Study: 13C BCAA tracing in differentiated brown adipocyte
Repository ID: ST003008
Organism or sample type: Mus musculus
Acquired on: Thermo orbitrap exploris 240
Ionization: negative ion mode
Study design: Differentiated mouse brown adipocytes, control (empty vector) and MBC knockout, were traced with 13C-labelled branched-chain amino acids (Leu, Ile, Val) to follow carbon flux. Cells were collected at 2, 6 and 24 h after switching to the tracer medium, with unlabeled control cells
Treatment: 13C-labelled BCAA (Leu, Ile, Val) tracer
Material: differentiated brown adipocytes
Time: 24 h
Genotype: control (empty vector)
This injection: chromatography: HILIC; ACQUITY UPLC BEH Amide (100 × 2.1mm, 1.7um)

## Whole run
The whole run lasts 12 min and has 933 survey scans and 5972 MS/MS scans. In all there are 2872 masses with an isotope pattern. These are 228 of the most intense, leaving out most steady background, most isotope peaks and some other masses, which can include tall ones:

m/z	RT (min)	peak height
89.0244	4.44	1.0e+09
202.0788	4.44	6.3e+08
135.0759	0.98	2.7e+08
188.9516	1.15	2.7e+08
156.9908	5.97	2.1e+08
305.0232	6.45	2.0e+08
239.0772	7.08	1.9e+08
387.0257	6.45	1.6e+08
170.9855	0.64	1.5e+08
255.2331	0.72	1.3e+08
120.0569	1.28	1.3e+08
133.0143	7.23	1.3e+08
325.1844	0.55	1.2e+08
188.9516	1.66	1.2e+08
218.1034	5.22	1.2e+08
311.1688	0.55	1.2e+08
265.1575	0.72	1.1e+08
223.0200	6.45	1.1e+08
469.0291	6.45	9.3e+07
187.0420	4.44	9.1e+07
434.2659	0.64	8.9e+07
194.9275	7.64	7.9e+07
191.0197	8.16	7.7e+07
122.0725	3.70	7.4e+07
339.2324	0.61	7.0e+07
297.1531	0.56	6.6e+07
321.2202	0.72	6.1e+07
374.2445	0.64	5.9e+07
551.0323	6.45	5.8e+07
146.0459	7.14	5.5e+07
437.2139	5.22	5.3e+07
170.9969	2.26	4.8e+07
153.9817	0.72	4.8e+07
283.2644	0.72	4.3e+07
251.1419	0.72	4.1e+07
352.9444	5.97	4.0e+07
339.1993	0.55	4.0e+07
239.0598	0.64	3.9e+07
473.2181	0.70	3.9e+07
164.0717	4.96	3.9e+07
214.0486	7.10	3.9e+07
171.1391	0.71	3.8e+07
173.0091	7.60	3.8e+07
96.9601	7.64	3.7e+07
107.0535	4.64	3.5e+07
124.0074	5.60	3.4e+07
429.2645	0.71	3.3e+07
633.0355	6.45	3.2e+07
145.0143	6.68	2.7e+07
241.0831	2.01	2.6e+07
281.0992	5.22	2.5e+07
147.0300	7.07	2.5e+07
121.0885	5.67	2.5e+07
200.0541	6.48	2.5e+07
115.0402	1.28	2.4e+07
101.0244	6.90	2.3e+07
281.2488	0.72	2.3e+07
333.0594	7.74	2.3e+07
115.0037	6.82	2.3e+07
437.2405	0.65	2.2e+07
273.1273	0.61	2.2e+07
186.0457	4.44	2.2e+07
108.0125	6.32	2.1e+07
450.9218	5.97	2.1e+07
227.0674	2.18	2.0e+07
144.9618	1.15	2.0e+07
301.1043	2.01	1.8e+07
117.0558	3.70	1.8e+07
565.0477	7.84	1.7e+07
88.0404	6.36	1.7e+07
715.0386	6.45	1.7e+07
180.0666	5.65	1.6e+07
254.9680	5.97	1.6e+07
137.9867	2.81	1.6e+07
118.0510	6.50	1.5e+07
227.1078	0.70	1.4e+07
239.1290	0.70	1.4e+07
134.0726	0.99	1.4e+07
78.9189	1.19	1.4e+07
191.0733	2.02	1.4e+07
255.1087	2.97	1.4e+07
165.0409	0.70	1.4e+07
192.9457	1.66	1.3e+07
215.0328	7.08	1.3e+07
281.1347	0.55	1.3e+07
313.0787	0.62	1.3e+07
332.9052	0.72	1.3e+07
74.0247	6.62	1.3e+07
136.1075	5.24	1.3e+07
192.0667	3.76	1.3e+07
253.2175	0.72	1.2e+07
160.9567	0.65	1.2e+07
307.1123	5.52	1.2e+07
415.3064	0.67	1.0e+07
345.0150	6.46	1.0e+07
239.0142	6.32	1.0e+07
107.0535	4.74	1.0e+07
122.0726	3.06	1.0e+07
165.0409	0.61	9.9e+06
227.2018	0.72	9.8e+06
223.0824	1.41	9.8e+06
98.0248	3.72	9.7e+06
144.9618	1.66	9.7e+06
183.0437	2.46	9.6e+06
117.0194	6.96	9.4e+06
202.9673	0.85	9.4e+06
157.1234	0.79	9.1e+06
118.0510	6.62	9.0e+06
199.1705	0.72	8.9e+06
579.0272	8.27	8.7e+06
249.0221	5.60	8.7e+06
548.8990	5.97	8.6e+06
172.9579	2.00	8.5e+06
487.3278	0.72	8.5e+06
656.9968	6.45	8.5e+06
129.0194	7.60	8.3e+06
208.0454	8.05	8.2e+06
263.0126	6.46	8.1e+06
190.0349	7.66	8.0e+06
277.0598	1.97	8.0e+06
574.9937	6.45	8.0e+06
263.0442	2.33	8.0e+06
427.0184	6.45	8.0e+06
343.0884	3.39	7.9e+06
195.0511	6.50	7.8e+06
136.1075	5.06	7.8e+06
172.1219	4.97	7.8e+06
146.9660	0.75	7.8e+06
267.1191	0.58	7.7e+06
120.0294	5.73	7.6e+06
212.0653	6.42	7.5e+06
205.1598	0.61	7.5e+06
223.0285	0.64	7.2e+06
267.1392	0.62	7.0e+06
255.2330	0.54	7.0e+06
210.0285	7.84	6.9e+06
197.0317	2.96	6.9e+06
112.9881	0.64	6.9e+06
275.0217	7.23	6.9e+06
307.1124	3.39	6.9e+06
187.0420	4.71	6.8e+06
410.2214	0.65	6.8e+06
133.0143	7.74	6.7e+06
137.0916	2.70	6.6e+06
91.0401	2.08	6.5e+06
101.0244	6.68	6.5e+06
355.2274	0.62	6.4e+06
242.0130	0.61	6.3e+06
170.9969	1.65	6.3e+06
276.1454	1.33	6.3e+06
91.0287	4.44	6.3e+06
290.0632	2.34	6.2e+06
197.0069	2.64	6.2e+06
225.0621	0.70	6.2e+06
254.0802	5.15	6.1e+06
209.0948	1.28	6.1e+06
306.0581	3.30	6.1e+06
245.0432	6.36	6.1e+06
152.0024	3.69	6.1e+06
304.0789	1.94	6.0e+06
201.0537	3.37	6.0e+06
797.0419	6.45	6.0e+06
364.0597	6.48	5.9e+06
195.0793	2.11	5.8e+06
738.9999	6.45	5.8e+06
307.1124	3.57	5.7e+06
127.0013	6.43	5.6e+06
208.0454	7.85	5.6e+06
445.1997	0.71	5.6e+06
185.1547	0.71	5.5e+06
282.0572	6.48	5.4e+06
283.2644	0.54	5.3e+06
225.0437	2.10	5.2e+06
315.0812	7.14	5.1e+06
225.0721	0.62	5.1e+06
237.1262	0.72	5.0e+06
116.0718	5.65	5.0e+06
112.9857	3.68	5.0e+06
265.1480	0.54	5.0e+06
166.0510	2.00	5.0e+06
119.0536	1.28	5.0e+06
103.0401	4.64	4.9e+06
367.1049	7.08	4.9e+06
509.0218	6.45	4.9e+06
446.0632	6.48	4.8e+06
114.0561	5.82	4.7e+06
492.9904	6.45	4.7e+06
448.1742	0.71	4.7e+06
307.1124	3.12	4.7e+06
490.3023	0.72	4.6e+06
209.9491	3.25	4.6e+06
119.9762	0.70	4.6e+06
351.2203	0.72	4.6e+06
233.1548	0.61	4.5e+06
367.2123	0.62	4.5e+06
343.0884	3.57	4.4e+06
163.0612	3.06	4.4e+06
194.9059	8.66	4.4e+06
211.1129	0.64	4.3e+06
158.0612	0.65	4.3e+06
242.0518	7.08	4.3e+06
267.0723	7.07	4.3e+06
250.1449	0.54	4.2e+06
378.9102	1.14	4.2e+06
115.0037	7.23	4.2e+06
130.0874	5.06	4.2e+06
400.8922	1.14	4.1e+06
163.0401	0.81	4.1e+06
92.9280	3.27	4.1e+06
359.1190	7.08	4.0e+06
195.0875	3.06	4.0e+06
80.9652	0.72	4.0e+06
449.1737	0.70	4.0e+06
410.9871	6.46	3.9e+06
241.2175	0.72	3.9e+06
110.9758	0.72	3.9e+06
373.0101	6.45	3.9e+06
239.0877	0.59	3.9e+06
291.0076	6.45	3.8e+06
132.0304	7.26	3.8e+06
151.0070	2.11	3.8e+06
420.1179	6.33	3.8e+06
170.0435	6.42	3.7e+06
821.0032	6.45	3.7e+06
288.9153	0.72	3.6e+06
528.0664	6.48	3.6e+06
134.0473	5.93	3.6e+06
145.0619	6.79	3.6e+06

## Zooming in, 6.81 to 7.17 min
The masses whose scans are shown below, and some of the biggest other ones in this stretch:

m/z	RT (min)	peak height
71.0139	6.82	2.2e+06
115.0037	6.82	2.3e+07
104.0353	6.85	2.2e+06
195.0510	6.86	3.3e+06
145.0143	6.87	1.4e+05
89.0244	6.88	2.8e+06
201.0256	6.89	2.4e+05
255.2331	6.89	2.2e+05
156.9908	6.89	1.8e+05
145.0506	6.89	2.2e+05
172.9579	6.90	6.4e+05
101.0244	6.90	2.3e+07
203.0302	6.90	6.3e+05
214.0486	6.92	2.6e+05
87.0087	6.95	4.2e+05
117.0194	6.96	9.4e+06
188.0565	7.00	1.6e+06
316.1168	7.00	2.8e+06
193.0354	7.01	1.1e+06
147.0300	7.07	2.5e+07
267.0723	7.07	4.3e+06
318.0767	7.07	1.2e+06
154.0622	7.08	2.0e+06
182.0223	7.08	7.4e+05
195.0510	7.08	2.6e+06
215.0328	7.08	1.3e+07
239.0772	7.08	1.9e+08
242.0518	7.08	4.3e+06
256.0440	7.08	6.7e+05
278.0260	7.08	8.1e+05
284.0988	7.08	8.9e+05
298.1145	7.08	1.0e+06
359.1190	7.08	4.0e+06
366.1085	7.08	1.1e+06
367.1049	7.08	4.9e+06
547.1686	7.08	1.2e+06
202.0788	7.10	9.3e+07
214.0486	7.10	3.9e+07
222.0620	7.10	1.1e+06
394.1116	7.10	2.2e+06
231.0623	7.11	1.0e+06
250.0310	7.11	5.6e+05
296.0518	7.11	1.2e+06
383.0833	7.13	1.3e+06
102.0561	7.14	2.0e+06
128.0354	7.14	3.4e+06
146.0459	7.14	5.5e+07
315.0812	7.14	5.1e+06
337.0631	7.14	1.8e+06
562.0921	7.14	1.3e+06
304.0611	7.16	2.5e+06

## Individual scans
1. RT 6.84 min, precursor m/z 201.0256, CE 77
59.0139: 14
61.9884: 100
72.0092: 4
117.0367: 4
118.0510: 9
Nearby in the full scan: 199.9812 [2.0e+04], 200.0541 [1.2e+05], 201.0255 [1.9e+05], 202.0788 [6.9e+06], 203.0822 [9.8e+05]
No confident formula. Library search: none.

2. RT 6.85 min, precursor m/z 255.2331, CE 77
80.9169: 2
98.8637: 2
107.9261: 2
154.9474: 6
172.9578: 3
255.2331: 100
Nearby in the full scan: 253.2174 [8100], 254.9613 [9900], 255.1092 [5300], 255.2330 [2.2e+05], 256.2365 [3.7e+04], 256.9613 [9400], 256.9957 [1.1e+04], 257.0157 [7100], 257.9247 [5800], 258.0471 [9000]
Tentative composition C16H31O2-.

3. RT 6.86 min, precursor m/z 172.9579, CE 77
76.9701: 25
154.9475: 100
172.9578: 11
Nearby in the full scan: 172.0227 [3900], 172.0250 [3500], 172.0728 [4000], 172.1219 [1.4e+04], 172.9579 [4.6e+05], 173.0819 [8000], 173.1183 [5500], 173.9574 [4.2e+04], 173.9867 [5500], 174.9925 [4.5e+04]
Likely inorganic or metal-containing ion.

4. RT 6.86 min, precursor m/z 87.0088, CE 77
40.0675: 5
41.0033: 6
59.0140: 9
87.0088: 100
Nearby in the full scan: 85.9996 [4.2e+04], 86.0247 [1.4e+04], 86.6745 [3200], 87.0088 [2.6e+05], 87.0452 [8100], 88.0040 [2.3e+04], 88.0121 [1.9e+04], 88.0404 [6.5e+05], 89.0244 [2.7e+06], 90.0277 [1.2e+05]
Ion formula C3H3O3-; adduct and structure open.
Peak assignments:
m/z 41.0033 C2HO- (CH2O2 lost)
m/z 59.0140 C2H3O2- (CO lost)
m/z 87.0088 C3H3O3- (precursor)

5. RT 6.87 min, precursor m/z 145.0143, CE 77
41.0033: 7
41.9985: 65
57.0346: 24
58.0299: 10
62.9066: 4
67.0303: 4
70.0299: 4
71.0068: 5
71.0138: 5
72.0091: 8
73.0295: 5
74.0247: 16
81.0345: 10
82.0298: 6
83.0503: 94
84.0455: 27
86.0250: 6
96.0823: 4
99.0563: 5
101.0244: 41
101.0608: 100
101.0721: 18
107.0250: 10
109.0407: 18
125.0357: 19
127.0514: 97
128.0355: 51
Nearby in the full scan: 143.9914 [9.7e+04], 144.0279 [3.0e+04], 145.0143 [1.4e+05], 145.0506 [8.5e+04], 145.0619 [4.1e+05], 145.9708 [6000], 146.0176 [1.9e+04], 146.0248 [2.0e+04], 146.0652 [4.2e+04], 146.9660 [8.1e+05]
Tentative composition C5H5O5-. Much of the strong signal is not assigned to this ion. The spectrum may be mixed.

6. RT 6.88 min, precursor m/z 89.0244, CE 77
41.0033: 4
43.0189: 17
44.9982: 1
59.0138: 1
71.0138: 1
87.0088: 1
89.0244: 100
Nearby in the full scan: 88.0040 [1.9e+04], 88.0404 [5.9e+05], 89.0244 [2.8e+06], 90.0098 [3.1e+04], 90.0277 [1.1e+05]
Ion formula C3H5O3-; adduct and structure open. May be an in-source fragment.
Peak assignments:
m/z 41.0033 C2HO- (CH4O2 lost)
m/z 43.0189 C2H3O- (CH2O2 lost)
m/z 59.0138 C2H3O2- (CH2O lost)
m/z 71.0138 C3H3O2- (H2O lost)
m/z 89.0244 C3H5O3- (precursor)

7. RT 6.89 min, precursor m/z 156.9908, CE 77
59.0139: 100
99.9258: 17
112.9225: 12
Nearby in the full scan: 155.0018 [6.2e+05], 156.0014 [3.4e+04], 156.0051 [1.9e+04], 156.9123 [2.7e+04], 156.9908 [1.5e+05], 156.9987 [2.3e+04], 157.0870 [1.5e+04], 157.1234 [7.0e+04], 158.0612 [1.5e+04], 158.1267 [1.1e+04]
Neutral losses: H3PO4 to 59.0139. Small ions: 59.0139 C2H3O2-. No confident formula. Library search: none. The spectrum may be mixed.

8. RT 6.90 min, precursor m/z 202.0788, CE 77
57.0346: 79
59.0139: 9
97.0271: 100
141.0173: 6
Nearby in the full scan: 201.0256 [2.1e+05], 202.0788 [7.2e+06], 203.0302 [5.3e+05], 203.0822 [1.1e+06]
No confident formula. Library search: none.

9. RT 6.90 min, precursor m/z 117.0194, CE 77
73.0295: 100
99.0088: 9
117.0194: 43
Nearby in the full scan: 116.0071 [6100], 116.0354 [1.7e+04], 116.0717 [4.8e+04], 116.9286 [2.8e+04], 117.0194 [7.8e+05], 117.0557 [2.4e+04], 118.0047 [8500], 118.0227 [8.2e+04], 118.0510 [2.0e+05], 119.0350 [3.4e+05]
Ion formula C4H5O4-; adduct and structure open.
Peak assignments:
m/z 73.0295 C3H5O2- (CO2 lost)
m/z 99.0088 C4H3O3- (H2O lost)
m/z 117.0194 C4H5O4- (precursor)

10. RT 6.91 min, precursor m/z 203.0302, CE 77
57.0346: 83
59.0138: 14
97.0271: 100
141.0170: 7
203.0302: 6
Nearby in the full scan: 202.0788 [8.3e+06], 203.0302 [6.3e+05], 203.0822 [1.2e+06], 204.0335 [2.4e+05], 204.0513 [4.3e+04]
Small ions: 59.0138 C2H3O2-. No confident formula. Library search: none. The spectrum may be mixed.

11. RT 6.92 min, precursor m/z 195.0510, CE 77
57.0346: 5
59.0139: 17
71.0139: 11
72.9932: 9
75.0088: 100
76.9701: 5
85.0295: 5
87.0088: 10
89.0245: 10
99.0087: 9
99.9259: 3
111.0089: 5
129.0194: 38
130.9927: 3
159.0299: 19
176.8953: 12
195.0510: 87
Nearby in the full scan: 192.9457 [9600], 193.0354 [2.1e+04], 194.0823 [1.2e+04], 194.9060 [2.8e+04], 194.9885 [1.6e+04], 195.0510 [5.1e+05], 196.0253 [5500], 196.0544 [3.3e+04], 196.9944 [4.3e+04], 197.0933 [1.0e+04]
C6H12O7, [M-H]-: Gluconic acid or an isomer (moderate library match). O=C(O)C(O)C(O)C(O)C(O)CO No standard was run, so an isomer is possible.
Peak assignments:
m/z 57.0346 C3H5O-
m/z 59.0139 C2H3O2-
m/z 71.0139 C3H3O2-
m/z 72.9932 C2HO3-
m/z 75.0088 C2H3O3-
m/z 85.0295 C4H5O2-
m/z 87.0088 C3H3O3-
m/z 89.0245 C3H5O3-
m/z 99.0087 C4H3O3-
m/z 111.0089 C5H3O3-
m/z 129.0194 C5H5O4-
m/z 159.0299 C6H7O5- (2 H2O lost)
m/z 195.0510 C6H11O7- (precursor)

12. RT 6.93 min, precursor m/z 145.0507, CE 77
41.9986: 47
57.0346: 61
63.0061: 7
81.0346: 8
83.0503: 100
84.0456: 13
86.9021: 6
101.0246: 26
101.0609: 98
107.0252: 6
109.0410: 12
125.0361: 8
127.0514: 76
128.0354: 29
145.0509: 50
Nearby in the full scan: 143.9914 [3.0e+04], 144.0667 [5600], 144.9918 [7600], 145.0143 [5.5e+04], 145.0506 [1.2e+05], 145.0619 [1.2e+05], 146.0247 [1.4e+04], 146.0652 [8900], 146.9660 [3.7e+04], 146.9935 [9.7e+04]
Ion formula C6H9O4-; adduct and structure open.
Peak assignments:
m/z 57.0346 C3H5O- (C3H4O3 lost)
m/z 81.0346 C5H5O- (CH2O2 + H2O lost)
m/z 83.0503 C5H7O- (CH2O3 lost)
m/z 101.0246 C4H5O3- (C2H4O lost)
m/z 101.0609 C5H9O2- (CO2 lost)
m/z 145.0509 C6H9O4- (precursor)

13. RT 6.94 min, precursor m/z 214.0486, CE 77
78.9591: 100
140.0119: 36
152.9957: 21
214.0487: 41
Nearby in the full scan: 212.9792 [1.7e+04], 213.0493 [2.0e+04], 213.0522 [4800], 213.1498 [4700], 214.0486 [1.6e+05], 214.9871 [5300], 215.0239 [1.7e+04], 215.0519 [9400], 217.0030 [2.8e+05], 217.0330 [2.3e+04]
Ion formula C5H13NO6P-; adduct and structure open.
Peak assignments:
m/z 78.9591 O3P-
m/z 140.0119 C2H7NO4P- (C3H6O2 lost)
m/z 152.9957 C3H6O5P- (C2H7NO lost)
m/z 214.0487 C5H13NO6P- (precursor)

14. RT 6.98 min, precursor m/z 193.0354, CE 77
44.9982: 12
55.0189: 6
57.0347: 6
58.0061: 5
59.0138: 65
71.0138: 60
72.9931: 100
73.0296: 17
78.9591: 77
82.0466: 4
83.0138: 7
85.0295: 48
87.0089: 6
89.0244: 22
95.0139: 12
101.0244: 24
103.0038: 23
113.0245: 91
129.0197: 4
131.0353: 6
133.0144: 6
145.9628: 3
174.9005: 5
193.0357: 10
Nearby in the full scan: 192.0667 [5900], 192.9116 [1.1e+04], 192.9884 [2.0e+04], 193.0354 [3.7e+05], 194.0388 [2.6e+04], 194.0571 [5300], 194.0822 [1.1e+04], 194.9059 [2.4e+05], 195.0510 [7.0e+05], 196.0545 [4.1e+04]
Ion formula C6H9O7-; adduct and structure open.
Peak assignments:
m/z 44.9982 CHO2-
m/z 55.0189 C3H3O-
m/z 57.0347 C3H5O-
m/z 59.0138 C2H3O2-
m/z 71.0138 C3H3O2-
m/z 72.9931 C2HO3-
m/z 73.0296 C3H5O2-
m/z 83.0138 C4H3O2-
m/z 85.0295 C4H5O2-
m/z 87.0089 C3H3O3-
m/z 89.0244 C3H5O3-
m/z 95.0139 C5H3O2-
m/z 101.0244 C4H5O3- (C2H4O4 lost)
m/z 103.0038 C3H3O4- (C3H6O3 lost)
m/z 113.0245 C5H5O3- (CH4O4 lost)
m/z 129.0197 C5H5O4- (CH2O2 + H2O lost)
m/z 131.0353 C5H7O4- (CH2O3 lost)
m/z 133.0144 C4H5O5- (C2H4O2 lost)
m/z 193.0357 C6H9O7- (precursor)

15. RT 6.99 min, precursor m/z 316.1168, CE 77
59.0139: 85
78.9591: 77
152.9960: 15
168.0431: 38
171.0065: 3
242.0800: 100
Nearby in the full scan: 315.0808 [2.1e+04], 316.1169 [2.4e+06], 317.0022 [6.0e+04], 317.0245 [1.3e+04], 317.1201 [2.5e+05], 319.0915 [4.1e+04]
Best structure, with high confidence: Glycero-3-phosphocholine, C[N+](C)(C)CCOP(=O)([O-])OCC(O)CO (C8H20NO6P, [M+CH3COO]-). Class: Glycerophospholipids.
Ranked candidates for C8H20NO6P [M+CH3COO]-:
0.99 Glycero-3-phosphocholine, C[N+](C)(C)CCOP(=O)([O-])OCC(O)CO
0.01 other
Peak assignments:
m/z 59.0139 C2H3O2-
m/z 78.9591 O3P- metaphosphate
m/z 152.9960 C3H6O5P- glycerophosphate minus water
m/z 168.0431 C4H11NO4P-
m/z 242.0800 C7H17NO6P- (*[N+](C)(C)CCOP(=O)([O-])OCC(O)CO)

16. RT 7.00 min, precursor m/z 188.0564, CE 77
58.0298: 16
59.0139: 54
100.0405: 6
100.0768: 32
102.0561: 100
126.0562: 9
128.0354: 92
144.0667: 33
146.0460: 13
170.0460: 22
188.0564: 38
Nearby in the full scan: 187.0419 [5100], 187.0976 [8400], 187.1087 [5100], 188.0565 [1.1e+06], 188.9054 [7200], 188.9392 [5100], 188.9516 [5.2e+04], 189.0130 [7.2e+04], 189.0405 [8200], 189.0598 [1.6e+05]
[M-H]- of N-acetyl-dl-glutamic acid (C7H11NO5); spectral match. CC(O)=NC(CCC(=O)O)C(=O)O.
Peak assignments:
m/z 58.0298 C2H4NO-
m/z 59.0139 C2H3O2- acetate or sugar cross-ring ion
m/z 100.0405 C4H6NO2- (C3H4O3 lost)
m/z 100.0768 C5H10NO- (C2O4 lost)
m/z 102.0561 C4H8NO2- (C3H2O3 lost)
m/z 126.0562 C6H8NO2- (CH2O3 lost)
m/z 128.0354 C5H6NO3- (*CC(N=C(C)O)C(=O)O)
m/z 144.0667 C6H10NO3- (CO2 lost)
m/z 146.0460 C5H8NO4- (C2H2O lost)
m/z 170.0460 C7H8NO4- (H2O lost)
m/z 188.0564 C7H10NO5- (precursor)

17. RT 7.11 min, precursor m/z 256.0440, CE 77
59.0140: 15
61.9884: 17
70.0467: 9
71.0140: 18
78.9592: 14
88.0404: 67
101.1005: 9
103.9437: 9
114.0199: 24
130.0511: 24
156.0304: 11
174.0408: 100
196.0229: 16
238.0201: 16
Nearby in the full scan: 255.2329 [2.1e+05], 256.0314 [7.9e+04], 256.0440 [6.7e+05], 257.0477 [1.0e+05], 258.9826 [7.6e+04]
Ion formula C8H11NNaO7-; adduct and structure open. This ion alone may not settle the call.
Peak assignments:
m/z 59.0140 C2H3O2-
m/z 71.0140 C3H3O2-
m/z 88.0404 C3H6NO2-
m/z 114.0199 C4H4NO3-
m/z 130.0511 C5H8NO3-
m/z 156.0304 C6H6NO4-
m/z 174.0408 C6H8NO5- (C2H3NaO2 lost)
m/z 196.0229 C6H7NNaO5- (C2H4O2 lost)

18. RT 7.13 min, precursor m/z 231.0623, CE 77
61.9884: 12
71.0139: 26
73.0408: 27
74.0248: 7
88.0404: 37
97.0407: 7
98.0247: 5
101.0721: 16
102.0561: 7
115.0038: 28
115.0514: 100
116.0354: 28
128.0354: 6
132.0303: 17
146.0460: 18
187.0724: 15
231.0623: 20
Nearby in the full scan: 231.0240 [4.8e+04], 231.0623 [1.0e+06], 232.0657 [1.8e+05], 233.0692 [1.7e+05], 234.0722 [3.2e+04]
Ion formula C8H11N2O6-; adduct and structure open. Class: Carboxylic acids and derivatives.
Peak assignments:
m/z 71.0139 C3H3O2-
m/z 73.0408 C2H5N2O-
m/z 74.0248 C2H4NO2-
m/z 88.0404 C3H6NO2-
m/z 97.0407 C4H5N2O-
m/z 98.0247 C4H4NO2-
m/z 101.0721 C4H9N2O-
m/z 102.0561 C4H8NO2-
m/z 115.0038 C4H3O4-
m/z 115.0514 C4H7N2O2-
m/z 116.0354 C4H6NO3-
m/z 128.0354 C5H6NO3-
m/z 132.0303 C4H6NO4- (C4H5NO2 lost)
m/z 146.0460 C5H8NO4- (C3H3NO2 lost)
m/z 187.0724 C7H11N2O4- (CO2 lost)
m/z 231.0623 C8H11N2O6- (precursor)

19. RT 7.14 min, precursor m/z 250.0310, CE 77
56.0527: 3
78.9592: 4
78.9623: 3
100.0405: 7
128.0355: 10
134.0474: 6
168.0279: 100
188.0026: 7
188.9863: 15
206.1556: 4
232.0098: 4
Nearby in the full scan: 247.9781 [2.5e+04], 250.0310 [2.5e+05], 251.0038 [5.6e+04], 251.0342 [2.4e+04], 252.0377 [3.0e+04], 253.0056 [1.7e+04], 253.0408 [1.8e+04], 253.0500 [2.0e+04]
Likely salt cluster ion: C7H10NO6Na2-.

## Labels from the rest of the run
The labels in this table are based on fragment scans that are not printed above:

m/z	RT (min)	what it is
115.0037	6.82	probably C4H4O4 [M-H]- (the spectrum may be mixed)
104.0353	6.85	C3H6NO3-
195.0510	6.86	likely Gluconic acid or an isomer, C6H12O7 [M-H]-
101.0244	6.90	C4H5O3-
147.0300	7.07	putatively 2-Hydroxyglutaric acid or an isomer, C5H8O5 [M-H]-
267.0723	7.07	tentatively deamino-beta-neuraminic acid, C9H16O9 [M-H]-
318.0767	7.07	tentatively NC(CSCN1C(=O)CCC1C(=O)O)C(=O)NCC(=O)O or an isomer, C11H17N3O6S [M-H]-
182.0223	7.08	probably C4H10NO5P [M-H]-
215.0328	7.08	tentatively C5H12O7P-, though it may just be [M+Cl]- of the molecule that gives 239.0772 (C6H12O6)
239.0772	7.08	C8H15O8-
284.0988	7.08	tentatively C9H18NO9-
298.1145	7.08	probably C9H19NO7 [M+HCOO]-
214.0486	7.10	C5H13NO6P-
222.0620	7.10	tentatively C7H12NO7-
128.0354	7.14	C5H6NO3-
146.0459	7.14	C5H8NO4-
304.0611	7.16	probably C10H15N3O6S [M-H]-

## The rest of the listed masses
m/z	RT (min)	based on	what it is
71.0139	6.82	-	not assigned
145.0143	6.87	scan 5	tentatively C5H5O5- (the spectrum may be mixed)
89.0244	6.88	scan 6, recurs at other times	C3H5O3- (perhaps background, or a peak's tail)
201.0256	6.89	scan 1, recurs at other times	not assigned (perhaps background, or a peak's tail)
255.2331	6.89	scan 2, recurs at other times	tentatively C16H31O2- (perhaps background, or a peak's tail)
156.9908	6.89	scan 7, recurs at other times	not assigned (perhaps background, or a peak's tail)
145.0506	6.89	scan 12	C6H9O4-
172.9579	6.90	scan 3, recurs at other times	probably an inorganic or metal-containing ion (perhaps background, or a peak's tail)
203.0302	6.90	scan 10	not assigned
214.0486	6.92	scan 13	C5H13NO6P-
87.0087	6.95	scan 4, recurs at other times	C3H3O3- (perhaps background, or a peak's tail)
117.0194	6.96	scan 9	C4H5O4-
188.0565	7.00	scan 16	putatively N-acetyl-dl-glutamic acid, C7H11NO5 [M-H]-
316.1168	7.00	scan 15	Glycero-3-phosphocholine, C8H20NO6P [M+CH3COO]-
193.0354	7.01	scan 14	C6H9O7-
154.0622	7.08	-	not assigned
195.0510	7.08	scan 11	tentatively Gluconic acid or an isomer, C6H12O7 [M-H]-
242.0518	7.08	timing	probably [M+NO3]- of the molecule that gives 239.0772 (C6H12O6)
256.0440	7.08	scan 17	probably C8H11NNaO7-
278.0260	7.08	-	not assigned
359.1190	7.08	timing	probably [2M-H]- of the molecule that gives 239.0772 (C6H12O6)
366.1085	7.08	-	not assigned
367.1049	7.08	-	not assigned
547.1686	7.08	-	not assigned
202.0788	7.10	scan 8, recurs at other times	not assigned (perhaps background, or a peak's tail)
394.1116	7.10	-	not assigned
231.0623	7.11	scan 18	C8H11N2O6-
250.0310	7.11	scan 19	probably a salt cluster ion
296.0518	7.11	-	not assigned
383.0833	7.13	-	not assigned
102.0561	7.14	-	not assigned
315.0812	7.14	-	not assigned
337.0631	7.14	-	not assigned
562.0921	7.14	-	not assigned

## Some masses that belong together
- At 7.08 min, 3 masses probably come from one molecule, C6H12O6: 239.0772 [M+CH3COO]-, 242.0518 [M+NO3]- and 359.1190 [2M-H]-.